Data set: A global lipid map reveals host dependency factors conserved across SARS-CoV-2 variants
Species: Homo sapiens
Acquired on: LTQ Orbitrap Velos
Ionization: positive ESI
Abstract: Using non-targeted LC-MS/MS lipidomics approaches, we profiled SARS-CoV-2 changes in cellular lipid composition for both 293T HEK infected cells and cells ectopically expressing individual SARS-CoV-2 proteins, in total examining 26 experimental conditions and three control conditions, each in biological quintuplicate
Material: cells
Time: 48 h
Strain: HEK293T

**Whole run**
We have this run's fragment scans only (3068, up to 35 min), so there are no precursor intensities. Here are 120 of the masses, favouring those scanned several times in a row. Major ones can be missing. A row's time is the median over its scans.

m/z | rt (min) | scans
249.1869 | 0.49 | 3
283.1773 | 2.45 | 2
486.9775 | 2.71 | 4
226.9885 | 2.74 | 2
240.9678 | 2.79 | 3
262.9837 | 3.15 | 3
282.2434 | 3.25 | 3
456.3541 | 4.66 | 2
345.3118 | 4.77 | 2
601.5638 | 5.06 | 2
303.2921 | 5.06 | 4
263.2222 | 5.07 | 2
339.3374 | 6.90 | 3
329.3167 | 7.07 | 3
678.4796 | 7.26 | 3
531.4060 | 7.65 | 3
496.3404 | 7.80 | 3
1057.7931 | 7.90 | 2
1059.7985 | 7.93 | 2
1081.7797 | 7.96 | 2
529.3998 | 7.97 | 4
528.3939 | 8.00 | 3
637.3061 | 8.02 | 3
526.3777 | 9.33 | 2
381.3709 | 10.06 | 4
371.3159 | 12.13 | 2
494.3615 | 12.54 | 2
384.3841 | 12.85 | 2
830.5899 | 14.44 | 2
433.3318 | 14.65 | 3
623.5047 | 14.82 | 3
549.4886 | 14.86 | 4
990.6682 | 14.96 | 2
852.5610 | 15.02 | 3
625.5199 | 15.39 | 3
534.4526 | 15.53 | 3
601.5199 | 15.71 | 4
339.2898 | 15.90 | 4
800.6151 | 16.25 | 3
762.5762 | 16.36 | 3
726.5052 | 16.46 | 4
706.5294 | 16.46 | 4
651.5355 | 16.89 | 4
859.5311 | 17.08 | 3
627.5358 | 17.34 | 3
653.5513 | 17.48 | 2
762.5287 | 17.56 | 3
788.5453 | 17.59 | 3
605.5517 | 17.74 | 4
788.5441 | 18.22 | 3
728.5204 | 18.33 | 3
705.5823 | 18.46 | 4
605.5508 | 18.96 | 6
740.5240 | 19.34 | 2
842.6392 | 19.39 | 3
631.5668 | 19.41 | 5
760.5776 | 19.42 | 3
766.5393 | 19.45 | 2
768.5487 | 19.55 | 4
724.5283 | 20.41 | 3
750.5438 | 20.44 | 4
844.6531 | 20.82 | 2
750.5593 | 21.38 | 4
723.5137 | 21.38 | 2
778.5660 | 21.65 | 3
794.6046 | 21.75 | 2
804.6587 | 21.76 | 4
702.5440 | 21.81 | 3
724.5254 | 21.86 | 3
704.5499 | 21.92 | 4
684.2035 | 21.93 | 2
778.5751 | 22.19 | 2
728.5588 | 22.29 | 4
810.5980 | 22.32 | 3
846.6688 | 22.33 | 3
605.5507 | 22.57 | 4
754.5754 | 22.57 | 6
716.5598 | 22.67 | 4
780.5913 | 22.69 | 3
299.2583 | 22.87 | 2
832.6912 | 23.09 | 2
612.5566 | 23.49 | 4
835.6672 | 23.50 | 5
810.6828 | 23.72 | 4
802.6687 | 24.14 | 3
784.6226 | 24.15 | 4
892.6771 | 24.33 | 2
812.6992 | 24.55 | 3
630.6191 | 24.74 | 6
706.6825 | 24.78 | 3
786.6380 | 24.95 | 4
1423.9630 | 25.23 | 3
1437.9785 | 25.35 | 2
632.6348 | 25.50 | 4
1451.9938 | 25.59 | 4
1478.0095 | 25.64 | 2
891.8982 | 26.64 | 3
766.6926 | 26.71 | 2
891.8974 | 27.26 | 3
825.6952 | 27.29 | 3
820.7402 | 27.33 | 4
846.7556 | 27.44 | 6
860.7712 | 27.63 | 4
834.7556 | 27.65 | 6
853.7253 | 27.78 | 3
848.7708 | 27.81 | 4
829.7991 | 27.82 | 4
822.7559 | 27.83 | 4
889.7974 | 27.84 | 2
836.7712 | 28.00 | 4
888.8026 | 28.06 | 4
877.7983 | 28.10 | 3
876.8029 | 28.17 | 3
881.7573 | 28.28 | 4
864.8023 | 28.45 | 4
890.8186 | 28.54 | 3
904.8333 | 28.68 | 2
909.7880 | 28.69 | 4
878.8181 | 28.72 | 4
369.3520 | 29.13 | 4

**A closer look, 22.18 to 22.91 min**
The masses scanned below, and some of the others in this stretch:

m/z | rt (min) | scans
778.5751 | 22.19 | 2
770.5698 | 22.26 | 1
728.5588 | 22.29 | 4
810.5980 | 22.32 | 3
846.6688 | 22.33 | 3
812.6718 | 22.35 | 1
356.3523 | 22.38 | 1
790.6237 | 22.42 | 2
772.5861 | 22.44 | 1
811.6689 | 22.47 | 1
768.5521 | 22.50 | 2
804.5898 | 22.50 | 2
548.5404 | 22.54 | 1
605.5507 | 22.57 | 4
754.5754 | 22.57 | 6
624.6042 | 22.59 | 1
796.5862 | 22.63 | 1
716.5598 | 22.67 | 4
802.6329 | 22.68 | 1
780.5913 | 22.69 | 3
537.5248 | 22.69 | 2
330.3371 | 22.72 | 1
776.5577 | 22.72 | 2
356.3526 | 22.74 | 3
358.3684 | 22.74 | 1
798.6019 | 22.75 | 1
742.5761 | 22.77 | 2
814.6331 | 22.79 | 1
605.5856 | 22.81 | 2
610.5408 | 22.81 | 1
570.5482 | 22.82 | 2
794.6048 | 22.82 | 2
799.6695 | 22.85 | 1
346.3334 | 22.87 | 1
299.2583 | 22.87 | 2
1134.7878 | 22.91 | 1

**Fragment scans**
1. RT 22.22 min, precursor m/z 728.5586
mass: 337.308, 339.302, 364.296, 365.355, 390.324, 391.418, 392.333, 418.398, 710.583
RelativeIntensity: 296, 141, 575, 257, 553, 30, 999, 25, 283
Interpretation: Tentative composition C41H79NO7P+. A better scan would help confirm this.

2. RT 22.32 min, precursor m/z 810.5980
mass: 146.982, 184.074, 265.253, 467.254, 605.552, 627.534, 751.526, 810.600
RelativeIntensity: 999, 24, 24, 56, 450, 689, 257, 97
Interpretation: Neutral losses: C3H9N to 751.526. Tentative composition C44H86NNaO8P+. A better scan would help confirm this. Confidence 0.89.

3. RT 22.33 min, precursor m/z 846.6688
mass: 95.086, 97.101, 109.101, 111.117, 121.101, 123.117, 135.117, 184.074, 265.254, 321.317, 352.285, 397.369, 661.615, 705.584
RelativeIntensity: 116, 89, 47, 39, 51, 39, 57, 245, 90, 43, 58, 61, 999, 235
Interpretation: Low-mass fragments fit 135.117 C10H15+, 121.101 C9H13+, 97.101 C7H13+, 95.086 C7H11+.

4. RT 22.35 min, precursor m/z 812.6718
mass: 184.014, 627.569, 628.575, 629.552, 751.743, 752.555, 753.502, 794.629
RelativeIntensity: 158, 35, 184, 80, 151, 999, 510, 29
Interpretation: Tentative composition C47H92N2O6P+. What was isolated is the M+1 isotope of that ion.

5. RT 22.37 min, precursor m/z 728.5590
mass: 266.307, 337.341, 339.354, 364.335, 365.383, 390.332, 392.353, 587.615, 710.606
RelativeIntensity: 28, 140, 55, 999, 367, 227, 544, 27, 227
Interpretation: Tentative composition C41H79NO7P+. A better scan would help confirm this. Confidence 0.79.

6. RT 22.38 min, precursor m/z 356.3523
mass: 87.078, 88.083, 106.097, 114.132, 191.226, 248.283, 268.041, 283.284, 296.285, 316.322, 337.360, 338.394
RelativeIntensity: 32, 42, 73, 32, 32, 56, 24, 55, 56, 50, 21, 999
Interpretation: Tentative composition C22H46NO2+. A better scan would help confirm this. Some main peaks are unassigned, so the spectrum may be mixed.

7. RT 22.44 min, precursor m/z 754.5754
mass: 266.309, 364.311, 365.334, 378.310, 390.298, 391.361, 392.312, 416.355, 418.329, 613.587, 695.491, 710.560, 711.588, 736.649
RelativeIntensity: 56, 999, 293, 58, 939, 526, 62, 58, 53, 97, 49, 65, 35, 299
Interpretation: Tentative composition C43H81NO7P+.

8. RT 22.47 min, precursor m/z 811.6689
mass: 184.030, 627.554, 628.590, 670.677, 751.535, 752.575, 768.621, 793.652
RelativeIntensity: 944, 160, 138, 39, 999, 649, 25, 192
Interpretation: Tentative composition C47H92N2O6P+. A better scan would help confirm this. Some main peaks are unassigned, so the spectrum may be mixed.

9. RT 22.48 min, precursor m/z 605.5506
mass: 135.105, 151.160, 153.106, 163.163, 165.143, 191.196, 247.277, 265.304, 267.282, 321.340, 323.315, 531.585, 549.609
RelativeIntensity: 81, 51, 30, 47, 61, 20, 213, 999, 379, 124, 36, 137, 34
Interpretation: Tentative composition C39H73O4+. A better scan would help confirm this. Some main peaks are unassigned, so the spectrum may be mixed.

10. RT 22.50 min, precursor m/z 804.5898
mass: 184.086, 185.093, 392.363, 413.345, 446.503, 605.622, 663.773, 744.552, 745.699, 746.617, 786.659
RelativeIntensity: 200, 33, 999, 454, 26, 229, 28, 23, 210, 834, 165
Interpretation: Composition C47H83NO7P+; not identified further. A better scan would help confirm this.

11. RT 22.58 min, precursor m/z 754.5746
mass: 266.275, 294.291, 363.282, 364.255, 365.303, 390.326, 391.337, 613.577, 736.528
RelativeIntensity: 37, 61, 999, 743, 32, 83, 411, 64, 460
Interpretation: Tentative composition C43H81NO7P+. Confidence 0.80. Likely class: Glycerophospholipids.

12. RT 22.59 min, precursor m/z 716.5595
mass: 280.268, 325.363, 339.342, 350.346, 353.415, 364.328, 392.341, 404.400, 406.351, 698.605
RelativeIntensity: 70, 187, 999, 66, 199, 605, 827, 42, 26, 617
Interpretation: Tentative composition C40H79NO7P+. A better scan would help confirm this. Some main peaks are unassigned, so the spectrum may be mixed.

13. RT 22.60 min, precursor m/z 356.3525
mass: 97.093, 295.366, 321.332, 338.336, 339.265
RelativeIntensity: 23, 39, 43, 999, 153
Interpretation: Tentative composition C22H46NO2+. Some main peaks are unassigned, so the spectrum may be mixed.

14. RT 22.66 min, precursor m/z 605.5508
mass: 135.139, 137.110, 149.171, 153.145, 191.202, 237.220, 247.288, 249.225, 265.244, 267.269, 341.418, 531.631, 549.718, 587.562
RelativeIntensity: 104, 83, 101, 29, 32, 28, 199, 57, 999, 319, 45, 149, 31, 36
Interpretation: Tentative composition C39H73O4+. Some main peaks are unassigned, so the spectrum may be mixed.

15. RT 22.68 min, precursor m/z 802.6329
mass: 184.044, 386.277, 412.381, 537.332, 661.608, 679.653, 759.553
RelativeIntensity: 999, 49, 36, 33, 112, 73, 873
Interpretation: Composition C45H89NO8P+; not identified further. Confidence 0.98. Likely class: Glycerophospholipids. A better scan would help confirm this.

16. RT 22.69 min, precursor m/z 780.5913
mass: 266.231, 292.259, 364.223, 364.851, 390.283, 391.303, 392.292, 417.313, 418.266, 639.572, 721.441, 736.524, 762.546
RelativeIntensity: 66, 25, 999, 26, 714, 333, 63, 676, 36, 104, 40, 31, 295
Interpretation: Neutral losses: C2H8NO4P to 639.572. Composition C45H83NO7P+; not identified further. A better scan would help confirm this.

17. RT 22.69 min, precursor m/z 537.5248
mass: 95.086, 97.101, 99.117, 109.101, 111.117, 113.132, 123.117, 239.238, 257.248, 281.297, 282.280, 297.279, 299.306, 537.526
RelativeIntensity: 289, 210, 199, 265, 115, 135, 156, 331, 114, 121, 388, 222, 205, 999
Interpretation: Low-mass fragments fit 123.117 C9H15+, 109.101 C8H13+, 99.117 C7H15+, 97.101 C7H13+, 95.086 C7H11+.

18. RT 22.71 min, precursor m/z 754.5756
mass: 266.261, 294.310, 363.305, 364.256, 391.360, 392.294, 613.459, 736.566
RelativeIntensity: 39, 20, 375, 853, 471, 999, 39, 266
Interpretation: Neutral losses: H2O to 736.566. Tentative composition C43H81NO7P+. Confidence 0.87.

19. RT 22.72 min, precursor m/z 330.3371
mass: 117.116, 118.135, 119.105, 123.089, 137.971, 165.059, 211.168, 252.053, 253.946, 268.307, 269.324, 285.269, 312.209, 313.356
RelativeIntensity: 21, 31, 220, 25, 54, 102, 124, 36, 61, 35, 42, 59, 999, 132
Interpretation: Tentative composition C20H44NO2+. Some main peaks are unassigned, so the spectrum may be mixed.

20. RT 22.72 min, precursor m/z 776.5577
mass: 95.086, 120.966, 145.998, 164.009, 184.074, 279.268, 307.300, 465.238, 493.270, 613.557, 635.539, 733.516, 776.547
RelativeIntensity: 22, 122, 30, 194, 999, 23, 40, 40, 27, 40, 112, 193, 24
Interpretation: Neutral losses: C2H8NO4P to 635.539. Tentative composition C43H80NNaO7P+. This ion alone may not settle the call. Confidence 0.84.

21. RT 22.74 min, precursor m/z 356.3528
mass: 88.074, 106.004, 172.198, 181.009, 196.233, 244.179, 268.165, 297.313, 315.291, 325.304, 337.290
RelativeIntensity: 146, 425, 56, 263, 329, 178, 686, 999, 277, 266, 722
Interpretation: Tentative composition C22H46NO2+.

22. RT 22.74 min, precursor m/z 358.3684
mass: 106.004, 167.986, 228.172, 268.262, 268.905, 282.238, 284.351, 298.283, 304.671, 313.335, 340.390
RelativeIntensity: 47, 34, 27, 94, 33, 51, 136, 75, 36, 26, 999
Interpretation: Tentative composition C22H48NO2+.

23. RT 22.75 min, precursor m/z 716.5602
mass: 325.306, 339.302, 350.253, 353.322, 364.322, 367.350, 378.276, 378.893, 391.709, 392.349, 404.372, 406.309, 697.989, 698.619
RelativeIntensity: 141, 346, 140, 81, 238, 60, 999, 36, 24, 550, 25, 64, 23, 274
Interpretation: Composition C40H79NO7P+; not identified further. A better scan would help confirm this.

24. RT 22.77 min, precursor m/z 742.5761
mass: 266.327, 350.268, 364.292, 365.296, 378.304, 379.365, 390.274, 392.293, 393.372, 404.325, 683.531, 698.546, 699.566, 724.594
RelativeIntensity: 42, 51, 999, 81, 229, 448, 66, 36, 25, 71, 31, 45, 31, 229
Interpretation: Tentative composition C42H81NO7P+.

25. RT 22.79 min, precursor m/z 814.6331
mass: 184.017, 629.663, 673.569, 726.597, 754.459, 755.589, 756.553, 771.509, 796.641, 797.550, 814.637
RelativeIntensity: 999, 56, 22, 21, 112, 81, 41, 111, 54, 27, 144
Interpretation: Tentatively the lipid PC 38:2 (C46H88NO8P, [M+H]+). Confidence 0.51.

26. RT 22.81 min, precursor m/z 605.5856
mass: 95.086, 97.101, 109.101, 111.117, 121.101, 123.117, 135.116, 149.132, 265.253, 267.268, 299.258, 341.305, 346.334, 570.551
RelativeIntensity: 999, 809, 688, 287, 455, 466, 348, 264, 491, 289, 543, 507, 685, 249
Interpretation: Reads as inorganic or metal-containing ion. A better scan would help confirm this. Confidence 0.78.

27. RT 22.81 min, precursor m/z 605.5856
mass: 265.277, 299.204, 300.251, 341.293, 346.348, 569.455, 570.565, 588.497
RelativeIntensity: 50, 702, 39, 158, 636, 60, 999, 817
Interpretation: Reads as inorganic or metal-containing ion. A better scan would help confirm this. Confidence 0.78.

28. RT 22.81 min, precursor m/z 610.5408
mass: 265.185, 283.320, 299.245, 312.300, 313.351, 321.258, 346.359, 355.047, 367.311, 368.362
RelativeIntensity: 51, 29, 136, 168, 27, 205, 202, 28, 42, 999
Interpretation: Tentative composition C37H72NO5+. A better scan would help confirm this.

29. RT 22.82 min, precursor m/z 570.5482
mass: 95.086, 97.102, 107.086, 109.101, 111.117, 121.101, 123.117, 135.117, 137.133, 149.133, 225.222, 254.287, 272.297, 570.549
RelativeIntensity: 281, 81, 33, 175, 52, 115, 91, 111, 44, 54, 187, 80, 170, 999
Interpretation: Low-mass fragments fit 135.117 C10H15+, 123.117 C9H15+, 121.101 C9H13+, 109.101 C8H13+, 95.086 C7H11+.

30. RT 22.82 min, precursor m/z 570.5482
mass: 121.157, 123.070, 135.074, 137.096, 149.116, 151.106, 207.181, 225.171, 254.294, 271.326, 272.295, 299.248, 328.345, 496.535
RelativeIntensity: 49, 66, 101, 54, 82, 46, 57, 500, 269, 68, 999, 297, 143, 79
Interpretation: Tentative composition C35H72NO4+. A better scan would help confirm this.

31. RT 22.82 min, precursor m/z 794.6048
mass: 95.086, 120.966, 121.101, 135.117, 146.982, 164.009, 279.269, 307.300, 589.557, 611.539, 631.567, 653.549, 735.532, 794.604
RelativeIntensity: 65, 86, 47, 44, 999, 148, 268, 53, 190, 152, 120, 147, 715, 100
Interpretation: Neutral losses: C3H9N to 735.532. Tentatively the lipid PC O-36:2 (C44H86NO7P, [M+Na]+). Confidence 0.64.

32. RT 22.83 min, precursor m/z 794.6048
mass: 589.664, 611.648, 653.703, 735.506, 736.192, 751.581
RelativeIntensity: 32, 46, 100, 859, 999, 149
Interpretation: Composition C44H86NNaO7P+; not identified further. A better scan would help confirm this. Some main peaks are unassigned, so the spectrum may be mixed.

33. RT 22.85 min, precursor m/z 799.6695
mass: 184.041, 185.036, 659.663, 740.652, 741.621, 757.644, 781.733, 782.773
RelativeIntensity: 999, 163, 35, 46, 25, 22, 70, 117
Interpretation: Ion C46H92N2O6P+, likely [M+H]+ of C46H91N2O6P; structure open. A better scan would help confirm this. Confidence 0.78.

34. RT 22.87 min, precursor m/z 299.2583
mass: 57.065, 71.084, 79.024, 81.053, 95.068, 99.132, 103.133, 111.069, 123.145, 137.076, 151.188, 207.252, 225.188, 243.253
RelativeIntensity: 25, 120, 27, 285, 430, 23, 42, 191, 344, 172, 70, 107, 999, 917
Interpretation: Composition C18H35O3+; not identified further. A better scan would help confirm this. Some main peaks are unassigned, so the spectrum may be mixed.

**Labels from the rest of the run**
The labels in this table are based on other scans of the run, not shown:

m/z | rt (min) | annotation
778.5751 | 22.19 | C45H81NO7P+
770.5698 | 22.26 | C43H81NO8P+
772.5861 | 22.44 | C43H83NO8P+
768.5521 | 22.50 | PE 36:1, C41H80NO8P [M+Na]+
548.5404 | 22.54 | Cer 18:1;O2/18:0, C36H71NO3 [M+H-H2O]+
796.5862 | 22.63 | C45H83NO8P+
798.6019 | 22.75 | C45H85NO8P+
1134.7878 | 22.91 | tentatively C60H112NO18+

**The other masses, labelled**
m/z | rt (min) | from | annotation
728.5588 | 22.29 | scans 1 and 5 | tentatively C41H79NO7P+
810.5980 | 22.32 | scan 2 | tentatively C44H86NNaO8P+
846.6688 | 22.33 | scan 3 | unassigned
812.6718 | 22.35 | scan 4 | perhaps an isotope peak of C47H92N2O6P+
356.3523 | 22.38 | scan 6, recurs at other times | tentatively C22H46NO2+ (the spectrum may be mixed) (perhaps background, or a peak's tail)
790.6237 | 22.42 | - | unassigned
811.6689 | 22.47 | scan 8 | tentatively C47H92N2O6P+ (the spectrum may be mixed)
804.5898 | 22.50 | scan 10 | probably C47H83NO7P+
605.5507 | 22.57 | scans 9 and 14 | tentatively C39H73O4+ (the spectrum may be mixed)
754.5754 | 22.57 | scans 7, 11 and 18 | tentatively C43H81NO7P+
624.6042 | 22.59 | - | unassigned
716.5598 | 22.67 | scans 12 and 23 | tentatively C40H79NO7P+ (the spectrum may be mixed)
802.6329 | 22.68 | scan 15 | probably C45H89NO8P+
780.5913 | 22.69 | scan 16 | probably C45H83NO7P+
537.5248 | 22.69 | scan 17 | unassigned
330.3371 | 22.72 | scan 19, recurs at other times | tentatively C20H44NO2+ (the spectrum may be mixed) (perhaps background, or a peak's tail)
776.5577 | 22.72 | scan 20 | tentatively C43H80NNaO7P+
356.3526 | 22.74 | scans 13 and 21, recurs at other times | tentatively C22H46NO2+ (the spectrum may be mixed) (perhaps background, or a peak's tail)
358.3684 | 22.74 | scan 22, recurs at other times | tentatively C22H48NO2+ (perhaps background, or a peak's tail)
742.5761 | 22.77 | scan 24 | tentatively C42H81NO7P+
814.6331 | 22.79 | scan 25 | tentatively PC 38:2, C46H88NO8P [M+H]+
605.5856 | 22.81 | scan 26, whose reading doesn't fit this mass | unassigned
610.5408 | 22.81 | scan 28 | tentatively C37H72NO5+
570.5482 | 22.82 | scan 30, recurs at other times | tentatively C35H72NO4+ (perhaps background, or a peak's tail)
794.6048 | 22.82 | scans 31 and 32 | tentatively PC O-36:2, C44H86NO7P [M+Na]+
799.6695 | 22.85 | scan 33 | probably C46H91N2O6P [M+H]+
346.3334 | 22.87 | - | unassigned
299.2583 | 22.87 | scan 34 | probably C18H35O3+ (the spectrum may be mixed)